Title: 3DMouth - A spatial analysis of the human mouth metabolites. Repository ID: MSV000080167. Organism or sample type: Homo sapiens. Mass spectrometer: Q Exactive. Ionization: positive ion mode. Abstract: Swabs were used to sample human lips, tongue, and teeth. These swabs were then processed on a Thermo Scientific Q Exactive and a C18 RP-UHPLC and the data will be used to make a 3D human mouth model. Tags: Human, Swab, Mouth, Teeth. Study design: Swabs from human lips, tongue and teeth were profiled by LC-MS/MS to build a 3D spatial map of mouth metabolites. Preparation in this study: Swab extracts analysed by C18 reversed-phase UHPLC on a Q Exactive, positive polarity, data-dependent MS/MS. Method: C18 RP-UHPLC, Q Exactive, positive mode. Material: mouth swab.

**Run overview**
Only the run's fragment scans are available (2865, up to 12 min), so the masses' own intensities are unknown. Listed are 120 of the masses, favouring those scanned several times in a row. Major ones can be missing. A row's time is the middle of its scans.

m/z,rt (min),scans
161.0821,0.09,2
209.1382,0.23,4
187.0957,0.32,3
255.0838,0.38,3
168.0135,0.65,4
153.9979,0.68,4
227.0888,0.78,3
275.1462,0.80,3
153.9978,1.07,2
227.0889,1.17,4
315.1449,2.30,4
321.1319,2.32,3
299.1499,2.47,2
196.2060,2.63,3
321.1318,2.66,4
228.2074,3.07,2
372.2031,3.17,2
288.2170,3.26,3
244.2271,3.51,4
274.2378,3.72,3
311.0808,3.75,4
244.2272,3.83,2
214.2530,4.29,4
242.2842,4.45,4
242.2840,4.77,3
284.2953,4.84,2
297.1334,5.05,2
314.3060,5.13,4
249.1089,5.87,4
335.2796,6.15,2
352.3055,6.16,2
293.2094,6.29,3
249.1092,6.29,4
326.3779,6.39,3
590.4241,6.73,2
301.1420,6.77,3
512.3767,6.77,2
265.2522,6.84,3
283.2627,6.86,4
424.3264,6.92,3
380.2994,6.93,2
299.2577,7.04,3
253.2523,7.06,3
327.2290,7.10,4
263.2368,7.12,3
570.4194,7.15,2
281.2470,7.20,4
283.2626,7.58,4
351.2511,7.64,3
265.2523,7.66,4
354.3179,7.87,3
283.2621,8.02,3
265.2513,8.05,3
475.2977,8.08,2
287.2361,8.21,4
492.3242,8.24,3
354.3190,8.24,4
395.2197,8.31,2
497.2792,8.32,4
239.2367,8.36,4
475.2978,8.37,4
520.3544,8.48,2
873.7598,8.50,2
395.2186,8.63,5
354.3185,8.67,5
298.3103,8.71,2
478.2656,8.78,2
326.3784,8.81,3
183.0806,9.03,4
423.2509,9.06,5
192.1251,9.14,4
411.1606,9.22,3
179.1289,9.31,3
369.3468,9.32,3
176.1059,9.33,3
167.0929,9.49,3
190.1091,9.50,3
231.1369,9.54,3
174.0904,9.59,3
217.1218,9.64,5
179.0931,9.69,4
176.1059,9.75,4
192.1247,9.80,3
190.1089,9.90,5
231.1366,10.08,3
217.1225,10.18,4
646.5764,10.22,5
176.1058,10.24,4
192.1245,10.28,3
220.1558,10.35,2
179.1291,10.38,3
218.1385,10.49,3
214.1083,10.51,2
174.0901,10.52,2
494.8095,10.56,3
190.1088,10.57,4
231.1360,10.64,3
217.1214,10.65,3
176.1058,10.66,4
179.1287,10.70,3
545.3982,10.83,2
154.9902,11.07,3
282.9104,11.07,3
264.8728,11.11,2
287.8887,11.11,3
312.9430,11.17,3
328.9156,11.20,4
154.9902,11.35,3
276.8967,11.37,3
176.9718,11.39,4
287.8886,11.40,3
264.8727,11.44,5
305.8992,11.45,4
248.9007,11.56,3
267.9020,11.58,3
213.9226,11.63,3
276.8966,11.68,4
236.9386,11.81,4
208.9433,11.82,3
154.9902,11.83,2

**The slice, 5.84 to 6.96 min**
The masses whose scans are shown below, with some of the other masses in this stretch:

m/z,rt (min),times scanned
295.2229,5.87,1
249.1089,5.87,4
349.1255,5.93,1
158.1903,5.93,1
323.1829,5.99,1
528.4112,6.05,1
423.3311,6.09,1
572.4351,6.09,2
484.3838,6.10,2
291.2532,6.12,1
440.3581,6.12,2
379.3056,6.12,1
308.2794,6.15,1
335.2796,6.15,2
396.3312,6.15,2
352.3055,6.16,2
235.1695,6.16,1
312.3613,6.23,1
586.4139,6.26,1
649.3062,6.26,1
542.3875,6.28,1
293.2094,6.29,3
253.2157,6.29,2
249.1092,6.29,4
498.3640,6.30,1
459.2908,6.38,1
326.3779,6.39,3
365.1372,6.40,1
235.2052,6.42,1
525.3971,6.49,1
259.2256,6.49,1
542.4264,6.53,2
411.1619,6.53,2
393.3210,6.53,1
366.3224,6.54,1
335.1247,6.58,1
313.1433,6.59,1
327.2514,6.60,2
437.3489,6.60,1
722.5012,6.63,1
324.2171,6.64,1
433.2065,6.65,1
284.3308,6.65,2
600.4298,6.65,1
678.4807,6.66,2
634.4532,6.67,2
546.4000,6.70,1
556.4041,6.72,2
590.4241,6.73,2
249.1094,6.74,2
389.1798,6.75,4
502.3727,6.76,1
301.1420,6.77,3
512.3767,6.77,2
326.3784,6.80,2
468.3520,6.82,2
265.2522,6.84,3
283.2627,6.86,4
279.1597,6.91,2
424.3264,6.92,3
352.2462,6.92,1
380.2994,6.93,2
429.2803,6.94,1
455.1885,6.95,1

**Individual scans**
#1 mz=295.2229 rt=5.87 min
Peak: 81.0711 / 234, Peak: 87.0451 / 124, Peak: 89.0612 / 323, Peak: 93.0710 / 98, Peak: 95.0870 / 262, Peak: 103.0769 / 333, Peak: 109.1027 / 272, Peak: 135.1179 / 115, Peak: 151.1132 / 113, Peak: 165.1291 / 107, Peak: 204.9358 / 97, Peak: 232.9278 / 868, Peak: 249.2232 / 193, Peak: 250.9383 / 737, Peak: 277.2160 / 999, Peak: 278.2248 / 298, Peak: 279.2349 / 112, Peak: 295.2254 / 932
Fragments with one fitting formula: 135.1179 C10H15+, 109.1027 C8H13+, 95.0870 C7H11+, 93.0710 C7H9+, 89.0612 C4H9O2+, 87.0451 C4H7O2+, 81.0711 C6H9+.

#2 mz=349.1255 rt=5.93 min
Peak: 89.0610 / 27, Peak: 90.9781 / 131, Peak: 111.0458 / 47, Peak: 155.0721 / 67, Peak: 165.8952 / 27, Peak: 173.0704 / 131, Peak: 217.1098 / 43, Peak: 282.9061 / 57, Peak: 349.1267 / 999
Fragments with one fitting formula: 111.0458 C6H7O2+, 89.0610 C4H9O2+.

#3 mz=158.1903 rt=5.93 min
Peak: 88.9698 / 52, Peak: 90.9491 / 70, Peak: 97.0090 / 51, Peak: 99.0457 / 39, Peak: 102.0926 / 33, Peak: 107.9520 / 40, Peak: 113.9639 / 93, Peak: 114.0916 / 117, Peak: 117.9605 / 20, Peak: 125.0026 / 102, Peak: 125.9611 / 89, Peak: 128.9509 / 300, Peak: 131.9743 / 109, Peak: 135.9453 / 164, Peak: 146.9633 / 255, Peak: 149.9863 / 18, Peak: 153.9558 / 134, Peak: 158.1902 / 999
Ion formula probably C10H24N+. The call may need more than this one scan. Some main peaks are unassigned, so the spectrum may be mixed.

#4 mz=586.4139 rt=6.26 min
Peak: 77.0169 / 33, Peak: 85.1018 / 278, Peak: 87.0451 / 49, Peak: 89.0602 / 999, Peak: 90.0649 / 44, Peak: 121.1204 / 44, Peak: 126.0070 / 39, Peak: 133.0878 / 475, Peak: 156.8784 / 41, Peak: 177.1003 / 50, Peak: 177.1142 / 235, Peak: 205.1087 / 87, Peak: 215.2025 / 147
Likely formula C28H56O11 ([M+NH4]+, ion C28H60NO11+). Likely class: Carboxylic acids and derivatives.
Annotated peaks:
- 215.2025: C13H27O2+
- 205.1087: C9H17O5+
- 177.1142: C8H17O4+
- 133.0878: C6H13O3+
- 89.0602: C4H9O2+
- 87.0451: C4H7O2+
- 85.1018: C6H13+
Possible structures for C28H56O11 [M+NH4]+ (probability):
- CCCCCCCCCOCCOCCOCCOCCOCCOCCOCCOCCOCCC(=O)O (in silico): 0.15
- CCCCCCCCCOCCOCCOCCOCCOCCOCCOCCOCCOCC(=O)OC (in silico): 0.06
- none of these: 0.79

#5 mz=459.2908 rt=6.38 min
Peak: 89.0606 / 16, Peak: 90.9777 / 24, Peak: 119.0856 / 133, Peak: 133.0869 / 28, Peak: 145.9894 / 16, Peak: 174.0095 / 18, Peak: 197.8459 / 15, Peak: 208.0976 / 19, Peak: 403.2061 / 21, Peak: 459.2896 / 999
Likely formula C22H44O8 ([M+Na]+, ion C22H44NaO8+). Another ion of the same compound would help confirm this.
Annotated peaks:
- 459.2896: precursor
- 133.0869: C6H13O3+
- 119.0856: C9H11+
- 89.0606: C4H9O2+

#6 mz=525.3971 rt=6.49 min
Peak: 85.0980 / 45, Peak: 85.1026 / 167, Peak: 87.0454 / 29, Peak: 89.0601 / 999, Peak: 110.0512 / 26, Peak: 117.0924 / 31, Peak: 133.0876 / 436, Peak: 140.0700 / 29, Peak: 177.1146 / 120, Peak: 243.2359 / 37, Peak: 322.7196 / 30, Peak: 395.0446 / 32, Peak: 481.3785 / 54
[M+H]+ of C27H56O9; a weak lead is CCCCCCCCCCCOCCOCCOCCOCCOCCOCCOCCOCCO or something close to it. Likely class: Organooxygen compounds.
Annotated peaks:
- 481.3785: C25H53O8+ (C2H4O lost)
- 177.1146: C8H17O4+
- 133.0876: C6H13O3+
- 89.0601: C4H9O2+
- 85.1026: C6H13+

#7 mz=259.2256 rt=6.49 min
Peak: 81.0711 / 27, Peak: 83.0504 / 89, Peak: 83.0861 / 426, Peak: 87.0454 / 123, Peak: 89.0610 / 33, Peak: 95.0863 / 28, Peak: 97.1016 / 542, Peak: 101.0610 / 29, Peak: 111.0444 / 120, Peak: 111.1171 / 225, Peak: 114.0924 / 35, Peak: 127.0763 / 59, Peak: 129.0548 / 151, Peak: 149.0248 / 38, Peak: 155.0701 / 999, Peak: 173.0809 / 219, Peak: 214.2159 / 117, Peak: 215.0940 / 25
Likely formula C15H30O3 ([M+H]+, ion C15H31O3+).

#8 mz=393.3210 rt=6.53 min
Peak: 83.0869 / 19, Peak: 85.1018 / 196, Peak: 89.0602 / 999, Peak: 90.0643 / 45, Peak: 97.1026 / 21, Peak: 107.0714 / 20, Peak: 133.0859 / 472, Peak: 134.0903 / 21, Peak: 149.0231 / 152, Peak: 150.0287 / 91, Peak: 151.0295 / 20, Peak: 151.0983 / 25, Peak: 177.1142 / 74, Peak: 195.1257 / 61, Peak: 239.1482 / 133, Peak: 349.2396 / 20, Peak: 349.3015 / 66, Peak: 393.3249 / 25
[M+H]+ of C21H44O6; a weak lead is 2-[2-[2-[2-(2-undecoxyethoxy)ethoxy]ethoxy]ethoxy]ethanol, CCCCCCCCCCCOCCOCCOCCOCCOCCO or something close to it. Likely class: Organooxygen compounds.
Annotated peaks:
- 393.3249: precursor
- 239.1482: C10H23O6+
- 85.1018: C6H13+

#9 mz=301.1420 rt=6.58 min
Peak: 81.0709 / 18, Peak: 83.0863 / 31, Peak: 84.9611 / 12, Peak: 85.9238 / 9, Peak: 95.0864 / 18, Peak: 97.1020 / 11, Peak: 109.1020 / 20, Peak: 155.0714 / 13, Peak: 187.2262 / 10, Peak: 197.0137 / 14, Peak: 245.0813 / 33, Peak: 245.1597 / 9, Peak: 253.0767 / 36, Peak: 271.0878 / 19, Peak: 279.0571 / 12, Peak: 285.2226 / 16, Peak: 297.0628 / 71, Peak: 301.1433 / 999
Likely formula C16H22O4 ([M+Na]+, ion C16H22NaO4+).

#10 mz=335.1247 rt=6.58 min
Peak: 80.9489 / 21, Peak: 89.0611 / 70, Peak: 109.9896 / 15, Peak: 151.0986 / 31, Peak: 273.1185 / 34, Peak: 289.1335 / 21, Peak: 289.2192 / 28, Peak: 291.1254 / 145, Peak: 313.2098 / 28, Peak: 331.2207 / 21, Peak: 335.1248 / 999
Composition C19H20NaO4+; not identified further. Another ion of the same compound would help confirm this.

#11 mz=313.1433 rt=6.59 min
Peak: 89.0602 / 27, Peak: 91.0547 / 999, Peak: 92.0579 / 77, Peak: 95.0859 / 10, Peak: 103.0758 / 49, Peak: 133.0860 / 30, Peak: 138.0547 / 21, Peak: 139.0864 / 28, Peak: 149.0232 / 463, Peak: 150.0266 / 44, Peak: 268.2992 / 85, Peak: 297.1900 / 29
Benzyl butyl phthalate, CCCCOC(=O)c1ccccc1C(=O)OCc1ccccc1 or a close isomer (C19H20O4, [M+H]+). Likely class: Benzene and substituted derivatives.
Annotated peaks:
- 149.0232: C8H5O3+
- 103.0758: C5H11O2+
- 91.0547: C7H7+

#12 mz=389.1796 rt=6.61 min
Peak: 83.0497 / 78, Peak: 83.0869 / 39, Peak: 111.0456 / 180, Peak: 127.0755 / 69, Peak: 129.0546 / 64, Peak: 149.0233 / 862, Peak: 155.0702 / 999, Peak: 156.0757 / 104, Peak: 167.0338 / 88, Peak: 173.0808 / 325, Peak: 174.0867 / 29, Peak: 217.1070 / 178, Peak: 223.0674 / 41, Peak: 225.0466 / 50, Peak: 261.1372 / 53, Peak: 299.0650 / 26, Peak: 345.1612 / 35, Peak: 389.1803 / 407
[M+H]+ of C18H28O9; best candidate, uncertain: 1,4,7,14,17-pentaoxacyclotricosane-8,13,18,23-tetrone, O=C1CCCCC(=O)OCCOC(=O)CCCCC(=O)OCCOCCO1.
Annotated peaks:
- 389.1803: precursor
- 217.1070: C10H17O5+
- 173.0808: C8H13O4+
- 167.0338: C8H7O4+
- 155.0702: C8H11O3+
- 149.0233: C8H5O3+
- 129.0546: C6H9O3+
- 127.0755: C7H11O2+
- 111.0456: C6H7O2+
- 83.0497: C5H7O+
Possible structures for C18H28O9 [M+H]+ (probability):
- 1,4,7,14,17-pentaoxacyclotricosane-8,13,18,23-tetrone, O=C1CCCCC(=O)OCCOC(=O)CCCCC(=O)OCCOCCO1: 0.65
- none of these: 0.35

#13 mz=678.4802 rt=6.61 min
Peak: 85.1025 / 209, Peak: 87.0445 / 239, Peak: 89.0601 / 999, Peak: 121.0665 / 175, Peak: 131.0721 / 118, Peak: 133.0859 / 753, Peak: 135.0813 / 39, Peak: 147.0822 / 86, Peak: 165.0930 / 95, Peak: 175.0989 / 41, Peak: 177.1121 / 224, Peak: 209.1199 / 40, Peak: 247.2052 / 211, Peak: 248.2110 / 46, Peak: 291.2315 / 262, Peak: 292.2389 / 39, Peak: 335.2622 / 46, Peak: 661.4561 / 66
[M+NH4]+ of C35H64O11; a weak lead is CCCCCCCCCc1ccc(OCCOCCOCCOCCOCCOCCOCCOCCOCCOCCO)cc1 or something close to it. Likely class: Phenol ethers.
Annotated peaks:
- 661.4561: C35H65O11+ (NH3 lost)
- 291.2315: C19H31O2+
- 247.2052: C17H27O+
- 177.1121: C8H17O4+
- 175.0989: C8H15O4+
- 165.0930: C10H13O2+
- 147.0822: C10H11O+
- 133.0859: C6H13O3+
- 131.0721: C6H11O3+
- 121.0665: C8H9O+
- 89.0601: C4H9O2+
- 87.0445: C4H7O2+
- 85.1025: C6H13+
Possible structures for C35H64O11 [M+NH4]+ (probability):
- CCCCCCCCCc1ccc(OCCOCCOCCOCCOCCOCCOCCOCCOCCOCCO)cc1: 0.18
- CCCCCCC(C)(C)c1ccc(OCCOCCOCCOCCOCCOCCOCCOCCOCCOCCO)cc1: 0.14
- CC(C)CC(C)CC(C)c1ccc(OCCOCCOCCOCCOCCOCCOCCOCCOCCOCCO)cc1: 0.06
- none of these: 0.62

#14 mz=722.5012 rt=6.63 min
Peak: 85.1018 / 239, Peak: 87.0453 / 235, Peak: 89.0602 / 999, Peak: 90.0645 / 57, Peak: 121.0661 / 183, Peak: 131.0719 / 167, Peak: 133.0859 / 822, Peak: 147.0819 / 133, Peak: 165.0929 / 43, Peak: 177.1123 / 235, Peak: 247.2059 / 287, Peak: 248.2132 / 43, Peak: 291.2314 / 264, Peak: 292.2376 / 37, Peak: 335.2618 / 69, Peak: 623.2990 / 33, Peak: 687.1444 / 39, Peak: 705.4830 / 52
[M+NH4]+ of C37H68O12; a weak lead is CCCCCCCCCc1ccc(OCCOCCOCCOCCOCCOCCOCCOCCOCCOCCOCCO)cc1 or something close to it. Likely class: Phenol ethers.
Annotated peaks:
- 705.4830: C37H69O12+ (NH3 lost)
- 291.2314: C19H31O2+
- 247.2059: C17H27O+
- 177.1123: C8H17O4+
- 165.0929: C10H13O2+
- 147.0819: C10H11O+
- 133.0859: C6H13O3+
- 131.0719: C6H11O3+
- 121.0661: C8H9O+
- 89.0602: C4H9O2+
- 87.0453: C4H7O2+
- 85.1018: C6H13+
Possible structures for C37H68O12 [M+NH4]+ (probability):
- CCCCCCCCCc1ccc(OCCOCCOCCOCCOCCOCCOCCOCCOCCOCCOCCO)cc1: 0.37
- CCCCCCC(C)(C)c1ccc(OCCOCCOCCOCCOCCOCCOCCOCCOCCOCCOCCO)cc1: 0.11
- CCC(C)CCC(CC)c1ccc(OCCOCCOCCOCCOCCOCCOCCOCCOCCOCCOCCO)cc1: 0.06
- none of these: 0.46

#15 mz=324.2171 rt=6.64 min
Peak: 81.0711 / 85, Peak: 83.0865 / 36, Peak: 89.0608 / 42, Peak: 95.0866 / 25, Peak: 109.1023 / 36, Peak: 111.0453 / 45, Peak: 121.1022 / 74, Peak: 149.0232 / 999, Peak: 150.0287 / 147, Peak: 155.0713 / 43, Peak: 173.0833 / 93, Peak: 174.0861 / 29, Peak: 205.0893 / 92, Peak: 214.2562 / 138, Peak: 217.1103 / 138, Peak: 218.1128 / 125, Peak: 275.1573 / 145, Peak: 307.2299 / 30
Ion formula probably C18H30NO4+. Likely class: Benzene and substituted derivatives.
Annotated peaks:
- 173.0833: C8H13O4+
- 155.0713: C8H11O3+
- 149.0232: C8H5O3+
- 121.1022: C9H13+
- 111.0453: C6H7O2+
- 81.0711: C6H9+

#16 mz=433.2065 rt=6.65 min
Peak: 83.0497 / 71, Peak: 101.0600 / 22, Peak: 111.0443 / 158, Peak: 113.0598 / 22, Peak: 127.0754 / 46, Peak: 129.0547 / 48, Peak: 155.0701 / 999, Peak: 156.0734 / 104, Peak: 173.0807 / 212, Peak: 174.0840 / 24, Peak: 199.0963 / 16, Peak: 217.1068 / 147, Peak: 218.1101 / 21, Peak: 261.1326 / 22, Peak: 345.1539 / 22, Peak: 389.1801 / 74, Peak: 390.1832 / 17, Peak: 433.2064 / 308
[M+H]+ of C20H32O10; best candidate, uncertain: 1,4,7,14,17,20-hexaoxacyclohexacosane-8,13,21,26-tetrone, O=C1CCCCC(=O)OCCOCCOC(=O)CCCCC(=O)OCCOCCO1. Likely class: Carboxylic acids and derivatives.
Annotated peaks:
- 433.2064: precursor
- 389.1801: C18H29O9+ (C2H4O lost)
- 217.1068: C10H17O5+
- 173.0807: C8H13O4+
- 155.0701: C8H11O3+
- 129.0547: C6H9O3+
- 127.0754: C7H11O2+
- 111.0443: C6H7O2+
- 83.0497: C5H7O+
Possible structures for C20H32O10 [M+H]+ (probability):
- 1,4,7,14,17,20-hexaoxacyclohexacosane-8,13,21,26-tetrone, O=C1CCCCC(=O)OCCOCCOC(=O)CCCCC(=O)OCCOCCO1: 0.67
- none of these: 0.33

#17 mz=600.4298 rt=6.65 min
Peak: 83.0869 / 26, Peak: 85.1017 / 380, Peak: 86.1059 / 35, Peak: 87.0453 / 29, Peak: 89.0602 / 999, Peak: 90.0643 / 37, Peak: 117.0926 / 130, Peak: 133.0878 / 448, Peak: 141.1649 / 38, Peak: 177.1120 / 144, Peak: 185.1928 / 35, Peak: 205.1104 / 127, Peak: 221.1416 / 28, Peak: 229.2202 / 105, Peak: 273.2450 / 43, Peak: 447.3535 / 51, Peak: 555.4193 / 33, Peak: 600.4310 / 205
Ion formula probably C29H62NO11+. A better scan would help confirm this.
Annotated peaks:
- 600.4310: precursor
- 273.2450: C16H33O3+
- 177.1120: C8H17O4+
- 133.0878: C6H13O3+
- 117.0926: C6H13O2+
- 89.0602: C4H9O2+
- 85.1017: C6H13+

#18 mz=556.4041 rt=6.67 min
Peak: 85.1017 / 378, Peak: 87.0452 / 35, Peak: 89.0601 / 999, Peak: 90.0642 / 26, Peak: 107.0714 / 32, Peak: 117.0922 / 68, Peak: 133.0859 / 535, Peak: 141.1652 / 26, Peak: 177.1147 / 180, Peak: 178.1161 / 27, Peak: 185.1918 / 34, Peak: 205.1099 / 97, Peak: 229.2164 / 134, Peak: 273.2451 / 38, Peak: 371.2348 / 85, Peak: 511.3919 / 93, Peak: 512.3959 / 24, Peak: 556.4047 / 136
Ion formula probably C27H58NO10+. A better scan would help confirm this.
Annotated peaks:
- 556.4047: precursor
- 229.2164: C14H29O2+
- 177.1147: C8H17O4+
- 133.0859: C6H13O3+
- 117.0922: C6H13O2+
- 89.0601: C4H9O2+
- 85.1017: C6H13+
Possible structures for C27H54O10 [M+NH4]+ (probability):
- CCCCCCCCCCCOCCOCCOCCOCCOCCOCCOCCOCC(=O)O: 0.28
- none of these: 0.72

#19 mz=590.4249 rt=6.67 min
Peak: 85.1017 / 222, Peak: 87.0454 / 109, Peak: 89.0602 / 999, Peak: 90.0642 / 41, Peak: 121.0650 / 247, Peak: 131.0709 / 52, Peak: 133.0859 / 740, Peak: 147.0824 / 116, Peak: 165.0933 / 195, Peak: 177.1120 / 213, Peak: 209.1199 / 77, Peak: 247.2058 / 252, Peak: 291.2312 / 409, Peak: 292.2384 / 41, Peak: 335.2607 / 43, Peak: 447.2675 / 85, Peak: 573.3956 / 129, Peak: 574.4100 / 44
[M+NH4]+ of C31H56O9; a weak lead is CCCCCCCCCc1ccc(OCCOCCOCCOCCOCCOCCOCCOCCO)cc1 or something close to it. Likely class: Phenol ethers.
Annotated peaks:
- 291.2312: C19H31O2+
- 247.2058: C17H27O+
- 209.1199: C12H17O3+
- 165.0933: C10H13O2+
- 147.0824: C10H11O+
- 131.0709: C6H11O3+
- 121.0650: C8H9O+
- 87.0454: C4H7O2+
- 85.1017: C6H13+
Possible structures for C31H56O9 [M+NH4]+ (probability):
- CCCCCCCCCc1ccc(OCCOCCOCCOCCOCCOCCOCCOCCO)cc1: 0.30
- CCCCCCC(C)(C)c1ccc(OCCOCCOCCOCCOCCOCCOCCOCCO)cc1: 0.20
- none of these: 0.50

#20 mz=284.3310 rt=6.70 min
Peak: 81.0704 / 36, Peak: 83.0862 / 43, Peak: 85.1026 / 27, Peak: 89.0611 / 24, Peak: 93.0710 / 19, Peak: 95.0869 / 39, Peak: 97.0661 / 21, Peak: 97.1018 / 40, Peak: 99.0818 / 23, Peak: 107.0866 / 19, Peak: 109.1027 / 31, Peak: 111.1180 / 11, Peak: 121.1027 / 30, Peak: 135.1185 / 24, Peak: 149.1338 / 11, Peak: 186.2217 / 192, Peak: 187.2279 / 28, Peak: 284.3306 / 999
Composition C19H42N+; not identified further. Likely class: Organonitrogen compounds. A better scan would help confirm this.
Annotated peaks:
- 284.3306: precursor
- 186.2217: C12H28N+ (C7H14 lost)
- 111.1180: C8H15+
- 97.1018: C7H13+
- 85.1026: C6H13+
- 83.0862: C6H11+

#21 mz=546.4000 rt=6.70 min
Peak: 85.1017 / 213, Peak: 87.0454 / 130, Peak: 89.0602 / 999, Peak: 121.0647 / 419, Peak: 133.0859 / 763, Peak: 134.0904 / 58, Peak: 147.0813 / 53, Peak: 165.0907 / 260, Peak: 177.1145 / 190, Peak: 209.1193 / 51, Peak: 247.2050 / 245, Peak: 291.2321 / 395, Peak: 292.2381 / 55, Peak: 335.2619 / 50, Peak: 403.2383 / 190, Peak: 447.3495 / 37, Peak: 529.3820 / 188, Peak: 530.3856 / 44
[M+NH4]+ of C29H52O8; a weak lead is CCCCCCCCCc1ccc(OCCOCCOCCOCCOCCOCCOCCO)cc1 or something close to it. Likely class: Benzene and substituted derivatives.
Annotated peaks:
- 403.2383: C20H35O8+
- 291.2321: C19H31O2+
- 247.2050: C17H27O+
- 209.1193: C12H17O3+
- 165.0907: C10H13O2+
- 147.0813: C10H11O+
- 121.0647: C8H9O+
- 87.0454: C4H7O2+
- 85.1017: C6H13+
Possible structures for C29H52O8 [M+NH4]+ (probability):
- CCCCCCCCCc1ccc(OCCOCCOCCOCCOCCOCCOCCO)cc1: 0.22
- CCCCCCC(C)(C)c1ccc(OCCOCCOCCOCCOCCOCCOCCO)cc1: 0.18
- none of these: 0.60

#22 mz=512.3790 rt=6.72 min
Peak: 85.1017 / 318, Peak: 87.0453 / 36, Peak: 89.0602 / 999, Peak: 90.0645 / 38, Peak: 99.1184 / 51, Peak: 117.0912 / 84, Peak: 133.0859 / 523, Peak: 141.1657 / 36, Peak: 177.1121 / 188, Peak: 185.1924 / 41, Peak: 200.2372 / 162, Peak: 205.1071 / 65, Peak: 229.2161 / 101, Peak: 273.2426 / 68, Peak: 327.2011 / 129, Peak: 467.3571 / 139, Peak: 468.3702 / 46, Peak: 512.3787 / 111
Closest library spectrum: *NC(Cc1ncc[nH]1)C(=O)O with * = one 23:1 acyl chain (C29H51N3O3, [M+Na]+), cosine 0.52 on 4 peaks; too weak to name it. Ranked ion formulas (unconfirmed): C25H54NO9+, score 0.39. Losses from the precursor: CH3NO to 467.3571. Fragments with one fitting formula: 99.1184 C7H15+, 89.0602 C4H9O2+, 85.1017 C6H13+.

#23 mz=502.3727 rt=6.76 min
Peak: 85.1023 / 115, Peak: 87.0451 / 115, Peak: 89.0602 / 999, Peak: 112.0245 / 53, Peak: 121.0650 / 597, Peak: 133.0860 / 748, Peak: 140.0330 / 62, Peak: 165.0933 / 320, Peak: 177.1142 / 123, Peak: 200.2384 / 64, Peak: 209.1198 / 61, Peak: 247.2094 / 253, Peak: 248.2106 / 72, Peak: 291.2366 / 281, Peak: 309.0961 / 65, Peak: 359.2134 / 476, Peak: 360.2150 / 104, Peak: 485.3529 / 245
Likely formula C27H48O7 ([M+NH4]+, ion C27H52NO7+). Likely class: Benzene and substituted derivatives.
Annotated peaks:
- 485.3529: C27H49O7+ (NH3 lost)
- 247.2094: C17H27O+
- 209.1198: C12H17O3+
- 200.2384: C13H30N+
- 165.0933: C10H13O2+
- 121.0650: C8H9O+
- 87.0451: C4H7O2+
- 85.1023: C6H13+
Possible structures for C27H48O7 [M+NH4]+ (probability):
- CCCCCCC(C)(C)c1ccc(OCCOCCOCCOCCOCCOCCO)cc1: 0.21
- CCCCCCCCCc1ccc(OCCOCCOCCOCCOCCOCCO)cc1: 0.14
- none of these: 0.65

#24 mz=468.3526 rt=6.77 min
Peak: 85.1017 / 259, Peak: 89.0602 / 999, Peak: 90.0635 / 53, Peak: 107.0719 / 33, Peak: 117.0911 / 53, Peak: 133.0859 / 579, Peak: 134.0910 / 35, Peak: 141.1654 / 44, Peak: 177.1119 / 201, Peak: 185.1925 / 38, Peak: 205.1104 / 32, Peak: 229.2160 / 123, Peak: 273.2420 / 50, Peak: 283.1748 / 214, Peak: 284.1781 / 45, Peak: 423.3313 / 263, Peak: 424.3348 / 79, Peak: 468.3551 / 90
Ion formula probably C23H50NO8+. The call may need more than this one scan.
Annotated peaks:
- 468.3551: precursor
- 423.3313: C22H47O7+ (CH3NO lost)
- 283.1748: C12H27O7+
- 273.2420: C16H33O3+
- 229.2160: C14H29O2+
- 177.1119: C8H17O4+
- 141.1654: C10H21+
- 133.0859: C6H13O3+
- 117.0911: C6H13O2+
- 89.0602: C4H9O2+
- 85.1017: C6H13+

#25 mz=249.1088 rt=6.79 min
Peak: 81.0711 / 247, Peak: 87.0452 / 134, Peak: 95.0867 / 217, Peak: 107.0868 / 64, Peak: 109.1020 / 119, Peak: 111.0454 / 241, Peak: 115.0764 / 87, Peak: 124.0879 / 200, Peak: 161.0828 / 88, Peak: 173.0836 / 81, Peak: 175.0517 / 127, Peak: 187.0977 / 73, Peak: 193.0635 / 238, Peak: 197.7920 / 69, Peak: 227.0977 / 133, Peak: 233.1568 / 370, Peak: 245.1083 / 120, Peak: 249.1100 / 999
Fragments with one fitting formula: 109.1020 C8H13+, 107.0868 C8H11+, 95.0867 C7H11+, 87.0452 C4H7O2+, 81.0711 C6H9+.

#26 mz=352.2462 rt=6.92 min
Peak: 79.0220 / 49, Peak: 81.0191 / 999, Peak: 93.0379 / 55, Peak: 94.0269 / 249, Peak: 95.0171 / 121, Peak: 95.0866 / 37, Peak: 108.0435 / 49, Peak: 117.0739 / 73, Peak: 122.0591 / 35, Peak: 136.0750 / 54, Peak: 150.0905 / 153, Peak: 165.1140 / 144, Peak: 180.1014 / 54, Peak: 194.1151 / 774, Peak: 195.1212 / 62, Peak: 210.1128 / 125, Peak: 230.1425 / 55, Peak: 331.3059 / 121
Likely formula C18H35NO4 ([M+Na]+, ion C18H35NNaO4+).
Annotated peaks:
- 210.1128: C9H17NNaO3+
- 194.1151: C9H17NNaO2+
- 165.1140: C7H17O4+
- 94.0269: C3H5NNaO+
Possible structures for C18H35NO4 [M+Na]+ (probability):
- CCCCCCCCC1OOC(CCCCCCCC(N)=O)O1 (in silico): 0.19
- none of these: 0.81

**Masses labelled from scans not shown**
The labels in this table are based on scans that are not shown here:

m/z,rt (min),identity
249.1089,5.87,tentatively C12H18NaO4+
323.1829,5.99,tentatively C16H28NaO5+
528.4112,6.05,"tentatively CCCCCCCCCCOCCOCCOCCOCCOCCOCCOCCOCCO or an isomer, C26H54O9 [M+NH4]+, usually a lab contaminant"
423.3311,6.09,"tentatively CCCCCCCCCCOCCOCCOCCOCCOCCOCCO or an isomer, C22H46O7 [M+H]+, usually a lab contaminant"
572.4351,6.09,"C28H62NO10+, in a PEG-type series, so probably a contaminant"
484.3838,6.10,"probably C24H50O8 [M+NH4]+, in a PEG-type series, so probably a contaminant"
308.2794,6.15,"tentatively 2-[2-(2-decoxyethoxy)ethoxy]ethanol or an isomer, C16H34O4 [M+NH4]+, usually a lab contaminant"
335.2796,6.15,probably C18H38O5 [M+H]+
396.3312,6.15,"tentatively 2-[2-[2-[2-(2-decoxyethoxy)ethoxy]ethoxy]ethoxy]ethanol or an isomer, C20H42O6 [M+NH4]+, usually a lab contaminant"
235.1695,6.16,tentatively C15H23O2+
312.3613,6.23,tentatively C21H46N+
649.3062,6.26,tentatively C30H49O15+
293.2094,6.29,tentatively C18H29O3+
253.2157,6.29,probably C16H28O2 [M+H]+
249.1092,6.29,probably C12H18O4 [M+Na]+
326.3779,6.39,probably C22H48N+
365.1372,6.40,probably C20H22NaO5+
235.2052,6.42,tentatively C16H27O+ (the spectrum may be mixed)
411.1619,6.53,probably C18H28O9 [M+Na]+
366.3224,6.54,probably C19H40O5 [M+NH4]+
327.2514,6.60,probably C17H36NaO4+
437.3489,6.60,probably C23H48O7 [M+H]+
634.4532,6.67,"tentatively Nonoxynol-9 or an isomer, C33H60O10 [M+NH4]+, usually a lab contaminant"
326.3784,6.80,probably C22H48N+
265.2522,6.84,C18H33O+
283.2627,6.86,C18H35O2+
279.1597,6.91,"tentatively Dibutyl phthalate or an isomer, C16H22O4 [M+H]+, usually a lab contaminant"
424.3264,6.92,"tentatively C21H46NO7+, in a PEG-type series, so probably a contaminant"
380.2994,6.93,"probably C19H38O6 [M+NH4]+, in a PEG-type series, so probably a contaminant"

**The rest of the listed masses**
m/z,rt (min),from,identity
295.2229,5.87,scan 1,not assigned
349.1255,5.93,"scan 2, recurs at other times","not assigned (perhaps background, or a peak's tail)"
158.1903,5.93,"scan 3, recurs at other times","tentatively C10H24N+ (the spectrum may be mixed) (perhaps background, or a peak's tail)"
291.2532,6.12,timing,"probably [M+H]+ of the molecule that gives 308.2794 (tentatively 2-[2-(2-decoxyethoxy)ethoxy]ethanol or an isomer), usually a lab contaminant"
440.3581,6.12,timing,"probably [M+NH4]+ of the molecule that gives 423.3311 (tentatively CCCCCCCCCCOCCOCCOCCOCCOCCOCCO or an isomer), usually a lab contaminant"
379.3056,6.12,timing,"probably [M+H]+ of the molecule that gives 396.3312 (C20H42O6), usually a lab contaminant"
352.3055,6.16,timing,probably [M+NH4]+ of the molecule that gives 335.2796 (C18H38O5)
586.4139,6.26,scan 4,probably C28H56O11 [M+NH4]+
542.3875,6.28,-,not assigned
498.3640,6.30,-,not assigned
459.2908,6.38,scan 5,probably C22H44O8 [M+Na]+
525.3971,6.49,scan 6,"tentatively CCCCCCCCCCCOCCOCCOCCOCCOCCOCCOCCOCCO or an isomer, C27H56O9 [M+H]+, usually a lab contaminant"
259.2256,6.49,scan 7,probably C15H30O3 [M+H]+
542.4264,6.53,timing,"probably [M+NH4]+ of the molecule that gives 525.3971 (tentatively CCCCCCCCCCCOCCOCCOCCOCCOCCOCCOCCOCCO or an isomer), usually a lab contaminant"
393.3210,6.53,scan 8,"tentatively 2-[2-[2-[2-(2-undecoxyethoxy)ethoxy]ethoxy]ethoxy]ethanol or an isomer, C21H44O6 [M+H]+, usually a lab contaminant"
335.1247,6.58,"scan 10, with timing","probably [M+Na]+ of the molecule that gives 313.1433 (Benzyl butyl phthalate or an isomer), usually a lab contaminant"
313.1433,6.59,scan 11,"Benzyl butyl phthalate or an isomer, C19H20O4 [M+H]+, usually a lab contaminant"
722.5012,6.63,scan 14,"tentatively CCCCCCCCCc1ccc(OCCOCCOCCOCCOCCOCCOCCOCCOCCOCCOCCO)cc1 or an isomer, C37H68O12 [M+NH4]+, usually a lab contaminant"
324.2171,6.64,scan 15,tentatively C18H30NO4+
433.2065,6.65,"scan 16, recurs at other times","tentatively 1,4,7,14,17,20-hexaoxacyclohexacosane-8,13,21,26-tetrone, C20H32O10 [M+H]+, usually a lab contaminant (perhaps background, or a peak's tail)"
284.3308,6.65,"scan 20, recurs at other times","probably C19H42N+ (perhaps background, or a peak's tail)"
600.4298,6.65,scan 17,"tentatively C29H62NO11+, in a PEG-type series, so probably a contaminant"
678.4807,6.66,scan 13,"tentatively CCCCCCCCCc1ccc(OCCOCCOCCOCCOCCOCCOCCOCCOCCOCCO)cc1 or an isomer, C35H64O11 [M+NH4]+, usually a lab contaminant"
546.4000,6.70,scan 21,"tentatively CCCCCCCCCc1ccc(OCCOCCOCCOCCOCCOCCOCCO)cc1 or an isomer, C29H52O8 [M+NH4]+, usually a lab contaminant"
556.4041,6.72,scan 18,"tentatively C27H58NO10+, in a PEG-type series, so probably a contaminant"
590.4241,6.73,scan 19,"tentatively CCCCCCCCCc1ccc(OCCOCCOCCOCCOCCOCCOCCOCCO)cc1 or an isomer, C31H56O9 [M+NH4]+, usually a lab contaminant"
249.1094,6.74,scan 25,not assigned
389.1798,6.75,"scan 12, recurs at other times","tentatively 1,4,7,14,17-pentaoxacyclotricosane-8,13,18,23-tetrone, C18H28O9 [M+H]+, usually a lab contaminant (perhaps background, or a peak's tail)"
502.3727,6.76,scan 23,"probably C27H48O7 [M+NH4]+, in a PEG-type series, so probably a contaminant"
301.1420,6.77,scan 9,probably C16H22O4 [M+Na]+
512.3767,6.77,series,"likely a PEG-type polymer or detergent, in a series 44.026 Da apart in neutral mass"
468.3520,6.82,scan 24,"tentatively C23H50NO8+, in a PEG-type series, so probably a contaminant"
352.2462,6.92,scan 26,probably C18H35NO4 [M+Na]+
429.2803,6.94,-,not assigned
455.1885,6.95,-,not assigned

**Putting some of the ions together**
- At 6.09 min, 2 masses probably come from one molecule, tentatively CCCCCCCCCCOCCOCCOCCOCCOCCOCCO or an isomer (C22H46O7), usually a lab contaminant: 423.3311 [M+H]+ and 440.3581 [M+NH4]+.
- At 6.15 min, 2 masses probably come from one molecule, tentatively 2-[2-(2-decoxyethoxy)ethoxy]ethanol or an isomer (C16H34O4), usually a lab contaminant: 308.2794 [M+NH4]+ and 291.2532 [M+H]+.
- At 6.15 min, 2 masses probably come from one molecule, C18H38O5: 335.2796 [M+H]+ and 352.3055 [M+NH4]+.
- At 6.15 min, 2 masses probably come from one molecule, tentatively 2-[2-[2-[2-(2-decoxyethoxy)ethoxy]ethoxy]ethoxy]ethanol or an isomer (C20H42O6), usually a lab contaminant: 396.3312 [M+NH4]+ and 379.3056 [M+H]+.
- At 6.49 min, 2 masses probably come from one molecule, tentatively CCCCCCCCCCCOCCOCCOCCOCCOCCOCCOCCOCCO or an isomer (C27H56O9), usually a lab contaminant: 525.3971 [M+H]+ and 542.4264 [M+NH4]+.
- At 6.59 min, 2 masses probably come from one molecule, Benzyl butyl phthalate or an isomer (C19H20O4), usually a lab contaminant: 313.1433 [M+H]+ and 335.1247 [M+Na]+.